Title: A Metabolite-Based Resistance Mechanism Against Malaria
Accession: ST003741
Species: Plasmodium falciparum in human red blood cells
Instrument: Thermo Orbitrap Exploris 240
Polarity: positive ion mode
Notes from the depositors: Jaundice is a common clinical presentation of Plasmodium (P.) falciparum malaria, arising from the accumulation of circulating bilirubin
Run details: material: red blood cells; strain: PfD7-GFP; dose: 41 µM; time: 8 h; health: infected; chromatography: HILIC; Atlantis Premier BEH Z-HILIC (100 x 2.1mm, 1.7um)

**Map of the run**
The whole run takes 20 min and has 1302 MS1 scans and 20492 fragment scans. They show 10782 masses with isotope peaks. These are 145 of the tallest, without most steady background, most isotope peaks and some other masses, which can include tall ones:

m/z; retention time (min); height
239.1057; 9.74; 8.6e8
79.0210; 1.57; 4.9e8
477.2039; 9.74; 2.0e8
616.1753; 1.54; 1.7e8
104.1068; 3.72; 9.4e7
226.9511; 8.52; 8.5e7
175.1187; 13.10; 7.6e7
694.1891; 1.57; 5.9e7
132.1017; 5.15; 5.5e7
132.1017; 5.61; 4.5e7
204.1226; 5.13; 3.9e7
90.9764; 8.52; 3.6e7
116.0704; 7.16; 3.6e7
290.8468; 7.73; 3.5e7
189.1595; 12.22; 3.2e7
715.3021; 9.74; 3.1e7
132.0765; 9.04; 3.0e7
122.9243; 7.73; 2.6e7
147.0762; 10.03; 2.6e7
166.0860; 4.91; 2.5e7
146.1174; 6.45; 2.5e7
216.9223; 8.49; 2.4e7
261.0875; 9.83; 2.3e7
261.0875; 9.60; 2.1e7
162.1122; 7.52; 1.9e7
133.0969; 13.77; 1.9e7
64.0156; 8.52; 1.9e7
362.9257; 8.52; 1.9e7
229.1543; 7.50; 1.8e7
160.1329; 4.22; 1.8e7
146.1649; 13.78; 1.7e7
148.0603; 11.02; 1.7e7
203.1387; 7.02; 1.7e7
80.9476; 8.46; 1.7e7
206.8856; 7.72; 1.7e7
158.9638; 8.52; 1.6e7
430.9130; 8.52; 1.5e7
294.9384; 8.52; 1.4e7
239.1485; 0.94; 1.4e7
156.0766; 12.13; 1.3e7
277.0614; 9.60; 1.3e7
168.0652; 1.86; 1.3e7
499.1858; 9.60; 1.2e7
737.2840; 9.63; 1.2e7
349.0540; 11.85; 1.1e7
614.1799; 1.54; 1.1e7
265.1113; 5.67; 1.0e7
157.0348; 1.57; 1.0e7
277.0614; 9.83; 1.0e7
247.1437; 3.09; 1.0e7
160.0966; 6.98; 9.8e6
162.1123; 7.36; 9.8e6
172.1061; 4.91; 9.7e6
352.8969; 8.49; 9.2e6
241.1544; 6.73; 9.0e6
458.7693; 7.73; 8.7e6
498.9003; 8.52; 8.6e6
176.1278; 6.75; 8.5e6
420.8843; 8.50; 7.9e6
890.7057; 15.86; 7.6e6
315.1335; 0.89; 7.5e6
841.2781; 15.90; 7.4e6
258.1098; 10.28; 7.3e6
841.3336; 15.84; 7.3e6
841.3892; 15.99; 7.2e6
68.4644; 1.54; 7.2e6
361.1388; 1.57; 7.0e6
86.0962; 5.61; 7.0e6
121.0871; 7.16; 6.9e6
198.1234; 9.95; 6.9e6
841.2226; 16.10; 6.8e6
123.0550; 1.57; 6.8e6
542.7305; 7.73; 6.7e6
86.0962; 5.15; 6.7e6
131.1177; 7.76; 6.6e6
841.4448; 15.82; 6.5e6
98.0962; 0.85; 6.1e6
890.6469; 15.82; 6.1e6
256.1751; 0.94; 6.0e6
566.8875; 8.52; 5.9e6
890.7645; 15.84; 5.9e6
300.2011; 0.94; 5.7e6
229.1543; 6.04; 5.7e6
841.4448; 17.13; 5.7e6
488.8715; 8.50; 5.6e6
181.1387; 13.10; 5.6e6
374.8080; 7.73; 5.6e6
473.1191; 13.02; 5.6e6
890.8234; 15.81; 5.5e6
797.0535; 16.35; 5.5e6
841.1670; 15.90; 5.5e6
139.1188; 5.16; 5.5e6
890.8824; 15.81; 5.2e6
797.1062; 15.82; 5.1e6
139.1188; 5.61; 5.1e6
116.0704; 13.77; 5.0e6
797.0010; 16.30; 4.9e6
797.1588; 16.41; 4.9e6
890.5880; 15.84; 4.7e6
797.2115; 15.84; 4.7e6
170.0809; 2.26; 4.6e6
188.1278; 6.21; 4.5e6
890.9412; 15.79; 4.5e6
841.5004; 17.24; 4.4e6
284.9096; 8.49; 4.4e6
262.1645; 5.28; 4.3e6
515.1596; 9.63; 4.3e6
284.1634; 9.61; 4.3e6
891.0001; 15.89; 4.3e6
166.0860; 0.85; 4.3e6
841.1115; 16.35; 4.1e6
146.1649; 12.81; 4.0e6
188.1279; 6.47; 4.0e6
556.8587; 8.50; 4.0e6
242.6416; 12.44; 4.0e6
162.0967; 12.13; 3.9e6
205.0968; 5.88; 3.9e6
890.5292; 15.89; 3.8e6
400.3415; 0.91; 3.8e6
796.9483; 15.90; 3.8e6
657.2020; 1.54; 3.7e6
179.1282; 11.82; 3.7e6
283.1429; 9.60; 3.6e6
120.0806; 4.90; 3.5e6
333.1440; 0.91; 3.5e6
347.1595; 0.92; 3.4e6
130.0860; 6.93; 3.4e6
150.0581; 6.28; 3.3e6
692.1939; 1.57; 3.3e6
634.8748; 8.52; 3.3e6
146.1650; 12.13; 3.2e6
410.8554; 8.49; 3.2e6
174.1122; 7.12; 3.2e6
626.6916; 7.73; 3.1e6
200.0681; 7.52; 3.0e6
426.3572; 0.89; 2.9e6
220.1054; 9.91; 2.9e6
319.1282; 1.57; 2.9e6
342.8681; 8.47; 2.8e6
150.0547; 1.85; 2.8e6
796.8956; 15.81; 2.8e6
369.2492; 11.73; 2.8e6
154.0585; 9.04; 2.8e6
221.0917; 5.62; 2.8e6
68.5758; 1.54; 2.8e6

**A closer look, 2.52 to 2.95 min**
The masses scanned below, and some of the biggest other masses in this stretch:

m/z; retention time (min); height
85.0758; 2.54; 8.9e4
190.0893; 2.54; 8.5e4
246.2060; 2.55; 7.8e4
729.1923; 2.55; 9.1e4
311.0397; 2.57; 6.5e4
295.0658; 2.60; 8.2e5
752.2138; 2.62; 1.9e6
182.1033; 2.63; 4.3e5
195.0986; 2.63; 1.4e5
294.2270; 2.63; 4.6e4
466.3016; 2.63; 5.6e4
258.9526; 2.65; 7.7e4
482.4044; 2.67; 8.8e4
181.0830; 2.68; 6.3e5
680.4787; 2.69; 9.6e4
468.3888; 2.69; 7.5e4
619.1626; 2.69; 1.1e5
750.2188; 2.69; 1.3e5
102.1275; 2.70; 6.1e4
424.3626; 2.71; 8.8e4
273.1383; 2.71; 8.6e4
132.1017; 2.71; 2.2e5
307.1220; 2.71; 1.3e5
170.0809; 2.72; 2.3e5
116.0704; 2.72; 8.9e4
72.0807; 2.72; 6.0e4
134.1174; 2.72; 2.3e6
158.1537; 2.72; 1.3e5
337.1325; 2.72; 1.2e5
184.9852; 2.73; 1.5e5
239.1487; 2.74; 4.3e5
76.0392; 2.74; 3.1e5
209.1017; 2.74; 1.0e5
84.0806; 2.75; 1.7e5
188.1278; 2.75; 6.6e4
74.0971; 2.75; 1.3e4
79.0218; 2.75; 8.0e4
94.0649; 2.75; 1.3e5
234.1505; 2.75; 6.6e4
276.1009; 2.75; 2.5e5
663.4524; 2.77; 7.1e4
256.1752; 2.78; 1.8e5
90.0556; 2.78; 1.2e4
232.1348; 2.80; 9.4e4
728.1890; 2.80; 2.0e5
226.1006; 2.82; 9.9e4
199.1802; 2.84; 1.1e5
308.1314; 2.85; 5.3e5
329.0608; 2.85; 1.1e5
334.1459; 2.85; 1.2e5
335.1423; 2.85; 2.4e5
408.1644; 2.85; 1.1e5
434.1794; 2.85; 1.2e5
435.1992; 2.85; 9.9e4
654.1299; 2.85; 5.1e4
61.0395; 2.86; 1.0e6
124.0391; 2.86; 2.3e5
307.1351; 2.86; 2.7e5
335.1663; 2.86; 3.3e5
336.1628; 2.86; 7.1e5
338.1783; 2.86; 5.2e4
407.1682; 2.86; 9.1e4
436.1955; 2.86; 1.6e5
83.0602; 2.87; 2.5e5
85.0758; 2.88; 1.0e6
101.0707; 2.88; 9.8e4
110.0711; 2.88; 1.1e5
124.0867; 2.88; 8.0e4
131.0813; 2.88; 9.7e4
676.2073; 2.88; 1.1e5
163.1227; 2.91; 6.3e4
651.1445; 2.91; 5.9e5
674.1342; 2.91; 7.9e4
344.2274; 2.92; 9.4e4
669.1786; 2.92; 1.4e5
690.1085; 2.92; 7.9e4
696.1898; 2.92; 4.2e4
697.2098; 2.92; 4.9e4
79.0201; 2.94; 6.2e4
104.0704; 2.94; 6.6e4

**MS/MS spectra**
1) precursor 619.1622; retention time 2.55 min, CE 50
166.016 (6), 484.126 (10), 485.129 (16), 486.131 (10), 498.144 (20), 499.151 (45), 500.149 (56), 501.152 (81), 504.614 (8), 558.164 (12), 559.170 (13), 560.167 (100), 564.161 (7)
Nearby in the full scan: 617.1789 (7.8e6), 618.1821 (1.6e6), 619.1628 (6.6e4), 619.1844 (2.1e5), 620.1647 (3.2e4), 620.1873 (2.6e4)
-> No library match. Tentative formulas, best first: C32H26F3N4O4S+ 0.99. If C32H26F3N4O4S+: assigned product ions: 558.164 C31H23F3N3O4+, 498.144 C29H22F2N3OS+, 486.131 C29H19F3NO3+. The spectrum may be mixed.

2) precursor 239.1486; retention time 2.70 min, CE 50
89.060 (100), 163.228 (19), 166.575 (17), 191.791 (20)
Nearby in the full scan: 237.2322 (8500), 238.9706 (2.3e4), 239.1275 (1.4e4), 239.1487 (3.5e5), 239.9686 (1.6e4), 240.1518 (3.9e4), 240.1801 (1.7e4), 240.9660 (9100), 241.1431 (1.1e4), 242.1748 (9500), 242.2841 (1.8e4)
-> C10H23O6+; most likely C10H22O6 as [M+H]+. No structure assigned. A better scan would help confirm this. Estimated probability 0.74.
Peak formulas, by exact mass:
89.060 C4H9O2+
Candidates for C10H22O6 [M+H]+, with the chance of each:
pentaethylene glycol, OCCOCCOCCOCCOCCO, p=47%
not listed, p=53%

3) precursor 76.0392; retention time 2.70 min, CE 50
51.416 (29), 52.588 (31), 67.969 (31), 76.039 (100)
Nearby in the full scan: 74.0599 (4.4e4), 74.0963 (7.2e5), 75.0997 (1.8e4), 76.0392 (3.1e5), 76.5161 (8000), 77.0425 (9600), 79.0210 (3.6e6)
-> Best ion formula, uncertain: C2H6NO2+. A better scan would help confirm this.

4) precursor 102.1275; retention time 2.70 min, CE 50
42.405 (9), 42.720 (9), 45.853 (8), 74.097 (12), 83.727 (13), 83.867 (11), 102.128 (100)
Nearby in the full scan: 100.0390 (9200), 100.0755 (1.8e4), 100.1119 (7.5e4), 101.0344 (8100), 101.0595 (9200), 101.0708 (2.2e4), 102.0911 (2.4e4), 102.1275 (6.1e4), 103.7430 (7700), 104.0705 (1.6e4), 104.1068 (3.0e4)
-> The ion is C6H16N+. A better scan would help confirm this.

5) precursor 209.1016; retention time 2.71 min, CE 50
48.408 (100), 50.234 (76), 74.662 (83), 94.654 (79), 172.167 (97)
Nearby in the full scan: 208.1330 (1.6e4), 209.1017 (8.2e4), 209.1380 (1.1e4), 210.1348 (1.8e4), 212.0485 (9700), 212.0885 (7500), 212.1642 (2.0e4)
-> The ion is C8H17O6+. A better scan would help confirm this. Some main peaks are unassigned, so the spectrum may be mixed.

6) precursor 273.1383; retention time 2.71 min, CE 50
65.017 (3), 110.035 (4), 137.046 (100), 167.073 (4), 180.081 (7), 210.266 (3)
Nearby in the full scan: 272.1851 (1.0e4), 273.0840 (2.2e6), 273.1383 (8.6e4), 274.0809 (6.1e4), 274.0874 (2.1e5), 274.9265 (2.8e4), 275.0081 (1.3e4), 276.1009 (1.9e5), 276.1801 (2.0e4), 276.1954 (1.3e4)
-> Best ion formula, uncertain: C19H17N2+. A better scan would help confirm this. Some main peaks are unassigned, so the spectrum may be mixed. The spectrum may be mixed.

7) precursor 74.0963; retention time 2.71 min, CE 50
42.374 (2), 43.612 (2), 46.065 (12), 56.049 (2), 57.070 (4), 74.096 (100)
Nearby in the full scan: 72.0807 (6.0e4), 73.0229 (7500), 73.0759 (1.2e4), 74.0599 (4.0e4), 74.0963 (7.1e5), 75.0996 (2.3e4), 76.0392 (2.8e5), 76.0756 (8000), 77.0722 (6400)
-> The ion is C4H12N+. Estimated probability 1.00. Likely class: Organonitrogen compounds. Possibly formed in the source.
Peak formulas, by exact mass:
46.065 C2H8N+ (loss of C2H4)
57.070 C4H9+ (loss of NH3)
74.096 C4H12N+ (precursor)

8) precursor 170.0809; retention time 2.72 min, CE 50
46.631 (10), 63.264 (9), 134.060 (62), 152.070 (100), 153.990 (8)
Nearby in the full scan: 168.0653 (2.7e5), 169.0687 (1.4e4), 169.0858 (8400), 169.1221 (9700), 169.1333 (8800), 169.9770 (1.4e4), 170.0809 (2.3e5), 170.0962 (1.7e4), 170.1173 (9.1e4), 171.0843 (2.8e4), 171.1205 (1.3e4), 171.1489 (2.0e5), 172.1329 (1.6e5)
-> C8H12NO3+; most likely C8H11NO3 as [M+H]+. No structure assigned. Estimated probability 0.83.
Peak formulas, by exact mass:
134.060 C8H8NO+ (loss of 2 H2O)
152.070 C8H10NO2+ (loss of H2O)
Candidates for C8H11NO3 [M+H]+, with the chance of each:
pyridoxine, Cc1ncc(CO)c(CO)c1O, p=43%
not listed, p=57%

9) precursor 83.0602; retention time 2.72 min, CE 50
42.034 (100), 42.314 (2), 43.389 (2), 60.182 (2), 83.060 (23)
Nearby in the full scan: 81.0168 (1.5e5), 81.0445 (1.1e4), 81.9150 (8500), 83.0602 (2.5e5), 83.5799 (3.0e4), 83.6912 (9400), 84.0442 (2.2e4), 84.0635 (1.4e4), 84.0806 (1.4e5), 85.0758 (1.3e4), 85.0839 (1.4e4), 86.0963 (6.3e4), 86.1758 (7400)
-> The ion is C4H7N2+. A better scan would help confirm this. Estimated probability 0.98.
Peak formulas, by exact mass:
42.034 C2H4N+ (loss of C2H3N)
83.060 C4H7N2+ (precursor)

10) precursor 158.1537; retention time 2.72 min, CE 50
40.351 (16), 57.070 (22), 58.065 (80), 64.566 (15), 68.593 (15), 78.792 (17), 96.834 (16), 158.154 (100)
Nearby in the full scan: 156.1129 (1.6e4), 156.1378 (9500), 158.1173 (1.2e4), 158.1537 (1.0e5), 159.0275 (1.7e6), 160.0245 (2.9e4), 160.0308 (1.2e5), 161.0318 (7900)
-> C9H20NO+; most likely C9H19NO as [M+H]+. No structure assigned. A better scan would help confirm this. Estimated probability 0.74.
Peak formulas, by exact mass:
57.070 C4H9+
58.065 C3H8N+
158.154 C9H20NO+ (precursor)
Candidates for C9H19NO [M+H]+, with the chance of each:
2,2,6,6-Tetramethyl-4-piperidinol, CC1(C)CC(O)CC(C)(C)N1, p=43%
not listed, p=57%

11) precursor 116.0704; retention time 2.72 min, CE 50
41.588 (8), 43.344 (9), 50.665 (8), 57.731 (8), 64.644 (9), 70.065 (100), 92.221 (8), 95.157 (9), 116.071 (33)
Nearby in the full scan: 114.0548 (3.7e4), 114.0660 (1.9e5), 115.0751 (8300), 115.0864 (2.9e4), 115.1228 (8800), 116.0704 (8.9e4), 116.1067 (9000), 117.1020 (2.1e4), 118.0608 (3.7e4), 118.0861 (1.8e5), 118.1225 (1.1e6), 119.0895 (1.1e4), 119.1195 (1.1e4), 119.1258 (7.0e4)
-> C5H10NO2+; most likely C5H9NO2 as [M+H]+. No structure assigned. Estimated probability 0.78. Likely class: Carboxylic acids and derivatives. A better scan would help confirm this.
Peak formulas, by exact mass:
70.065 C4H8N+ (loss of CH2O2)
116.071 C5H10NO2+ (precursor)
Candidates for C5H9NO2 [M+H]+, with the chance of each:
Proline, O=C(O)C1CCCN1, p=26%
not listed, p=74%

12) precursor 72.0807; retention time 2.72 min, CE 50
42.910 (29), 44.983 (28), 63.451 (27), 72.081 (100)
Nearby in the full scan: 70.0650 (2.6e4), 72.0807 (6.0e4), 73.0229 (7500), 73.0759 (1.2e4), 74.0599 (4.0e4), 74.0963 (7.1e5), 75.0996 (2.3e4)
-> The ion is C4H10N+. A better scan would help confirm this.

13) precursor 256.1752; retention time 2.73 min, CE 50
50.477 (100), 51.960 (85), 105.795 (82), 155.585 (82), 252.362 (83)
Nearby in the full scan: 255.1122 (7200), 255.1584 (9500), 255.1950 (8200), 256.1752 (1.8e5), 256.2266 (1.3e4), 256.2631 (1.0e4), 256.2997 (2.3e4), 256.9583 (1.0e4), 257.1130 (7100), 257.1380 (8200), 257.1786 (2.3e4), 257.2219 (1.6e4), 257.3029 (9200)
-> The ion is C10H26NO6+. Another ion of the same compound would help confirm this. Some main peaks are unassigned, so the spectrum may be mixed.

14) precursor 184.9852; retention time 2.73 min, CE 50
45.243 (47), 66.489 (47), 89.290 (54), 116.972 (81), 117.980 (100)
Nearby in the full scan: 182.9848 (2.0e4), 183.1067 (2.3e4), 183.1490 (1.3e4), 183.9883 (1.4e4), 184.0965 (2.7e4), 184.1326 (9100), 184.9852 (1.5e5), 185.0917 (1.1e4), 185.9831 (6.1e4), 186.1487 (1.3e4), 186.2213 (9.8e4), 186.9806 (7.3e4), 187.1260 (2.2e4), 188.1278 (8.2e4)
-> Reads as inorganic or metal-containing ion. A better scan would help confirm this. Estimated probability 0.78.

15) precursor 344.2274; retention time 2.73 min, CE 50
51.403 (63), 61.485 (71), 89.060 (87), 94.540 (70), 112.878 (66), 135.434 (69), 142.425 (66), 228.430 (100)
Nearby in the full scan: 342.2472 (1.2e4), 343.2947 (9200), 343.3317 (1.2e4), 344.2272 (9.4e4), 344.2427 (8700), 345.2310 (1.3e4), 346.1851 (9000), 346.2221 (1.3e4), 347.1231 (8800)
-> Best ion formula, uncertain: C14H34NO8+. A better scan would help confirm this. Some main peaks are unassigned, so the spectrum may be mixed.

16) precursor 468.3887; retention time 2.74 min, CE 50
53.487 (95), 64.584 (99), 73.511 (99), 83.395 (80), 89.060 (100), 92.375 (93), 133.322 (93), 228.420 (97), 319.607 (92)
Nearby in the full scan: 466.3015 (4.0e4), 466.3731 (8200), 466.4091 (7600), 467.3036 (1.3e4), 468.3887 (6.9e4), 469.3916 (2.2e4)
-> Best ion formula, uncertain: C24H54NO7+. A better scan would help confirm this. Some main peaks are unassigned, so the spectrum may be mixed.

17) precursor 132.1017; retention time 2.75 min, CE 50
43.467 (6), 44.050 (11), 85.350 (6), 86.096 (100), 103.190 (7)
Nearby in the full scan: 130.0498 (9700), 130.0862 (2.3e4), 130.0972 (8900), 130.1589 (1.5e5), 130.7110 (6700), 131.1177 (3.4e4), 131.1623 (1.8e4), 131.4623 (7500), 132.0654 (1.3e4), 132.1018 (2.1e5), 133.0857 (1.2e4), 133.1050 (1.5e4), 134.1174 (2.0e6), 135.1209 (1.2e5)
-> C6H14NO2+; most likely C6H13NO2 as [M+H]+. No structure assigned. Estimated probability 0.99. Likely class: Carboxylic acids and derivatives.
Peak formulas, by exact mass:
44.050 C2H6N+ (loss of C4H8O2)
86.096 C5H12N+ (loss of CH2O2)
Candidates for C6H13NO2 [M+H]+, with the chance of each:
Leucine, CC(C)CC(N)C(=O)O, p=38%
not listed, p=62%

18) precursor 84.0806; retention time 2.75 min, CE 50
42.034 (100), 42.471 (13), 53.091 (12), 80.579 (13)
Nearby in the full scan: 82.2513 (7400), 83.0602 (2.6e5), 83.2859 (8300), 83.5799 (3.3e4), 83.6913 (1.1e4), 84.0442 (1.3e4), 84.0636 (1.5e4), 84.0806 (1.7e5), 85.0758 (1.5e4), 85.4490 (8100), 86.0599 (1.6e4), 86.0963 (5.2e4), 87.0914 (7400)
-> The ion is C5H10N+. A better scan would help confirm this. Estimated probability 0.97.
Peak formulas, by exact mass:
42.034 C2H4N+ (loss of C3H6)
Candidates for C5H9N [M+H]+, with the chance of each:
Pentanenitrile, CCCCC#N, p=7%
Isovaleronitrile, CC(C)CC#N, p=3%
not listed, p=90%

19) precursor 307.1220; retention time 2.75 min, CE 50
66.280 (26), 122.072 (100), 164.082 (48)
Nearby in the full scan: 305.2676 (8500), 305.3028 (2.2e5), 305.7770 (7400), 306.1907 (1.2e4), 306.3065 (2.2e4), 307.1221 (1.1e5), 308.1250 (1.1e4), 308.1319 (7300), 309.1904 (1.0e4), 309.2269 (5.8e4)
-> Best ion formula, uncertain: C14H19N4O2S+. Estimated probability 0.83.
Peak formulas, by exact mass:
122.072 C6H8N3+
164.082 C8H10N3O+

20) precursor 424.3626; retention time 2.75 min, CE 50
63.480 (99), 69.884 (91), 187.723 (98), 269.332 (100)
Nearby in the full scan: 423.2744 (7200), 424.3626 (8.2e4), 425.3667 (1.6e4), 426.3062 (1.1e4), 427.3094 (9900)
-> Best ion formula, uncertain: C22H50NO6+. A better scan would help confirm this. Some main peaks are unassigned, so the spectrum may be mixed.

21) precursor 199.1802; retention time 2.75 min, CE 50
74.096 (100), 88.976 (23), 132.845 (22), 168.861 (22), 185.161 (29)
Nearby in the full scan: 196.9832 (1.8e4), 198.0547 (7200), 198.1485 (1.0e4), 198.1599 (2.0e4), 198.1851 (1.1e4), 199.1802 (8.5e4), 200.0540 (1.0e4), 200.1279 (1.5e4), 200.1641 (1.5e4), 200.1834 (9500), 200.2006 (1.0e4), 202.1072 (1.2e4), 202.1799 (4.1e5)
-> Best ion formula, uncertain: C11H23N2O+. Estimated probability 0.80.
Peak formulas, by exact mass:
74.096 C4H12N+
Candidates for C11H22N2O [M+H]+, with the chance of each:
1-butyl-3-cyclohexylurea, CCCCNC(=O)NC1CCCCC1, p=27%
not listed, p=73%

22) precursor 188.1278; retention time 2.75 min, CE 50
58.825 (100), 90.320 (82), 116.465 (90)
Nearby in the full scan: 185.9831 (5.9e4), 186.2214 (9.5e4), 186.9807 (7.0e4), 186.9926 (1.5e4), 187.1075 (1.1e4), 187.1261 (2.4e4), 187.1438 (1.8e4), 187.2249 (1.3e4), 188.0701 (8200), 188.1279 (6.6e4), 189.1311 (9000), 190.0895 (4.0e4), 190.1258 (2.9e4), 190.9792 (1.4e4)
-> Best ion formula, uncertain: C9H18NO3+. A better scan would help confirm this. Some main peaks are unassigned, so the spectrum may be mixed.

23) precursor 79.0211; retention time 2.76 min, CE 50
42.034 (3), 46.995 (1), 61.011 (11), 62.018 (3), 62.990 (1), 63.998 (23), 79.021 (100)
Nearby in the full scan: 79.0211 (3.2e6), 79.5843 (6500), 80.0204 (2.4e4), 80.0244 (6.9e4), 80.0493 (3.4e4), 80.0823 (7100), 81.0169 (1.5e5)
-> Likely Dimethyl sulfoxide, C[S+](C)[O-] (C2H6OS, [M+H]+). Estimated probability 0.78.
Peak formulas, by exact mass:
61.011 C2H5S+ (loss of H2O)
62.990 CH3OS+ (loss of CH4)
79.021 C2H7OS+ (precursor)
Candidates for C2H6OS [M+H]+, with the chance of each:
Dimethyl sulfoxide, C[S+](C)[O-], p=78%
not listed, p=22%

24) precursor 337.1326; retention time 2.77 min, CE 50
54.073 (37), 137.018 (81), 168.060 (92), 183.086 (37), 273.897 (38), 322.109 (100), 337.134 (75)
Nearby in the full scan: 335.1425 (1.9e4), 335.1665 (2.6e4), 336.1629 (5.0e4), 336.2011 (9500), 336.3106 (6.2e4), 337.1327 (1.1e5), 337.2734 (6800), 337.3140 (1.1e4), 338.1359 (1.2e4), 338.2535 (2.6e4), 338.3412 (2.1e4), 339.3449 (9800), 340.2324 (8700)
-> Best ion formula, uncertain: C15H21N4O3S+. Estimated probability 0.72.
Peak formulas, by exact mass:
137.018 C6H5N2S+
168.060 C7H10N3S+
322.109 C14H18N4O3S+•
337.134 C15H21N4O3S+ (precursor)
Candidates for C15H20N4O3S [M+H]+, with the chance of each:
CN(Cc1cn2ccsc2n1)C(=O)NC1CCC(C(=O)O)CC1 (in silico), p=14%
not listed, p=86%

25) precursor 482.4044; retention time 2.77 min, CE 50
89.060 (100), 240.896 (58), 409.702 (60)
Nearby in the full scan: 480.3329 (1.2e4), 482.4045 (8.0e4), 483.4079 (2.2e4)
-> Best ion formula, uncertain: C25H56NO7+. A better scan would help confirm this. Some main peaks are unassigned, so the spectrum may be mixed.

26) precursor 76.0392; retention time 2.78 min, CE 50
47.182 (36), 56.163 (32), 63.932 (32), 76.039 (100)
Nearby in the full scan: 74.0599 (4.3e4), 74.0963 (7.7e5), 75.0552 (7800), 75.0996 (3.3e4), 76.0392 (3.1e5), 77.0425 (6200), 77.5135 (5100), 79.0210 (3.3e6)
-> Best ion formula, uncertain: C2H6NO2+. A better scan would help confirm this.

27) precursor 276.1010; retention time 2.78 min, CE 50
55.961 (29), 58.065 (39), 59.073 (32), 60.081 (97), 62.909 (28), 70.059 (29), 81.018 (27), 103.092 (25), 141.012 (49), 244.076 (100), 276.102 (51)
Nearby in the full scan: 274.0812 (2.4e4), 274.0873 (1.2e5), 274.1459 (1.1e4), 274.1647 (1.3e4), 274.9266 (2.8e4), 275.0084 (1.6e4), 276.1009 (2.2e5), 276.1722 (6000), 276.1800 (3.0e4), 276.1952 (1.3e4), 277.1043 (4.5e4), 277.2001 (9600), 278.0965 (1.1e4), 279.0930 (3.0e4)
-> Best ion formula, uncertain: C10H18N3O4S+. A better scan would help confirm this. Estimated probability 0.70.
Peak formulas, by exact mass:
58.065 C3H8N+
60.081 C3H10N+
141.012 C5H5N2OS+
244.076 C9H14N3O3S+ (loss of CH4O)
276.102 C10H18N3O4S+ (precursor)

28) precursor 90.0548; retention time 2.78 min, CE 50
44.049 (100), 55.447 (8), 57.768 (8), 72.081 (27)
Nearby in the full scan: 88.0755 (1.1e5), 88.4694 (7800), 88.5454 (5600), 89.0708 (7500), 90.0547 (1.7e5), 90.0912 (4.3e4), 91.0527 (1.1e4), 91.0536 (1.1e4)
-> [M+H]+ of C3H7NO2; best candidate, uncertain: Alanine, CC(N)C(=O)O. Estimated probability 0.51. Likely class: Carboxylic acids and derivatives.
Peak formulas, by exact mass:
44.049 C2H6N+ (loss of CH2O2)
Candidates for C3H7NO2 [M+H]+, with the chance of each:
Alanine, CC(N)C(=O)O, p=51%
Sarcosine, CNCC(=O)O, p=13%
not listed, p=36%

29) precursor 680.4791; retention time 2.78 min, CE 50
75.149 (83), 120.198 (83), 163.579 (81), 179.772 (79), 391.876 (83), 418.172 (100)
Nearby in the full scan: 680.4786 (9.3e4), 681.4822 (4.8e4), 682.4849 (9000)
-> The ion is C42H67NO4P+. Another ion of the same compound would help confirm this. Some main peaks are unassigned, so the spectrum may be mixed.

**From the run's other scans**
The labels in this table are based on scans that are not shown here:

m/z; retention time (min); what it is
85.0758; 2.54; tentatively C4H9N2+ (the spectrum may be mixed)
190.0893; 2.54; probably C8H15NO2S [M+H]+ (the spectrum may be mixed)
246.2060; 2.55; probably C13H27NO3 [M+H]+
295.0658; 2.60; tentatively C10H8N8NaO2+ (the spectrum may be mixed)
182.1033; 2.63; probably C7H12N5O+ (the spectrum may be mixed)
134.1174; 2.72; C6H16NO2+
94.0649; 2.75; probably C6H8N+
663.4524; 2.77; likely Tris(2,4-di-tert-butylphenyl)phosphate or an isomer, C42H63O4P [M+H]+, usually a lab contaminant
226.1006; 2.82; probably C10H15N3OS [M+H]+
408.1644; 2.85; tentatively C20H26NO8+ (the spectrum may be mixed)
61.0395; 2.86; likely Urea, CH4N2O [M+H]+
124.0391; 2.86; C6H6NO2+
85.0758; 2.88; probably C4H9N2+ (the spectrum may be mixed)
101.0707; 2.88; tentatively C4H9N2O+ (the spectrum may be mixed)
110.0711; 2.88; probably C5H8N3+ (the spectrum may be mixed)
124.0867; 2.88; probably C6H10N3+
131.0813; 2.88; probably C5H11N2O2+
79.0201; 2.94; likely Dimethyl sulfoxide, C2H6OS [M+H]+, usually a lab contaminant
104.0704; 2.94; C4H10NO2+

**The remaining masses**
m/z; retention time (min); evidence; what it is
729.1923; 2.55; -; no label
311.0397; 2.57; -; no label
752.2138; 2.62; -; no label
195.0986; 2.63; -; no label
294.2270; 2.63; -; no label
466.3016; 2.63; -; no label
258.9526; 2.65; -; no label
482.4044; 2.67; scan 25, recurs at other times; tentatively C25H56NO7+ (the spectrum may be mixed) (perhaps background, or a peak's tail)
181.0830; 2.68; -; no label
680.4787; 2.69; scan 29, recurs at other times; probably C42H67NO4P+ (the spectrum may be mixed) (perhaps background, or a peak's tail)
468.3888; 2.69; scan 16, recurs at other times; tentatively C24H54NO7+ (the spectrum may be mixed) (perhaps background, or a peak's tail)
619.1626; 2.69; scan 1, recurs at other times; no label (perhaps background, or a peak's tail)
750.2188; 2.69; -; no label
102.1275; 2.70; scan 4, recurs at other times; probably C6H16N+ (perhaps background, or a peak's tail)
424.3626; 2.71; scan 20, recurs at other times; tentatively C22H50NO6+ (the spectrum may be mixed) (perhaps background, or a peak's tail)
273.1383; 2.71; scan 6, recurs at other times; tentatively C19H17N2+ (the spectrum may be mixed) (perhaps background, or a peak's tail)
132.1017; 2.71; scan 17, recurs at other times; probably C6H13NO2 [M+H]+ (perhaps background, or a peak's tail)
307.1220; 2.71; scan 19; tentatively C14H19N4O2S+
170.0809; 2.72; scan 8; probably C8H11NO3 [M+H]+
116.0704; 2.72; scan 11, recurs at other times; probably C5H9NO2 [M+H]+ (perhaps background, or a peak's tail)
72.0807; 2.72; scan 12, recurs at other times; probably C4H10N+ (perhaps background, or a peak's tail)
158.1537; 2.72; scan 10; probably C9H19NO [M+H]+
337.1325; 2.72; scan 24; tentatively C15H21N4O3S+
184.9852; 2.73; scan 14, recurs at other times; probably an inorganic or metal-containing ion (perhaps background, or a peak's tail)
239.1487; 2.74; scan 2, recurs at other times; probably C10H22O6 [M+H]+ (perhaps background, or a peak's tail)
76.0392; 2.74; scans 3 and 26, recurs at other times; tentatively C2H6NO2+ (perhaps background, or a peak's tail)
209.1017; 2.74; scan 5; probably C8H17O6+ (the spectrum may be mixed)
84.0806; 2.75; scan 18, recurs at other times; probably C5H10N+ (perhaps background, or a peak's tail)
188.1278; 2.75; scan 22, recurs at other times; tentatively C9H18NO3+ (the spectrum may be mixed) (perhaps background, or a peak's tail)
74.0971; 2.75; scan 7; C4H12N+
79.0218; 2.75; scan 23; likely Dimethyl sulfoxide, C2H6OS [M+H]+, usually a lab contaminant
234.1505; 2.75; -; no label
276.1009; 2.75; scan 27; tentatively C10H18N3O4S+
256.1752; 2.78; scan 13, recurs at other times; probably C10H26NO6+ (the spectrum may be mixed) (perhaps background, or a peak's tail)
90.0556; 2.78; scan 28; tentatively Alanine, C3H7NO2 [M+H]+
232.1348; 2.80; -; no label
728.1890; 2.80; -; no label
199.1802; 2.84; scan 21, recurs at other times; tentatively C11H23N2O+ (perhaps background, or a peak's tail)
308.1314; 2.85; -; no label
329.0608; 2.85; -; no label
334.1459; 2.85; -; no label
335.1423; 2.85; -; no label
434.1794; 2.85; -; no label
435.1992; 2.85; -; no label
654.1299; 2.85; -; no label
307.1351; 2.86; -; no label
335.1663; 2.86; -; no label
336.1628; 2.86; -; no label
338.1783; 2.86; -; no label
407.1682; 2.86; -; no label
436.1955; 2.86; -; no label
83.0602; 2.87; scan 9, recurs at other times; probably C4H7N2+ (perhaps background, or a peak's tail)
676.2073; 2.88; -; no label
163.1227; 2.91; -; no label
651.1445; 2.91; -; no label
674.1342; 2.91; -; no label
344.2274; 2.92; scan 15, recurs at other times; tentatively C14H34NO8+ (the spectrum may be mixed) (perhaps background, or a peak's tail)
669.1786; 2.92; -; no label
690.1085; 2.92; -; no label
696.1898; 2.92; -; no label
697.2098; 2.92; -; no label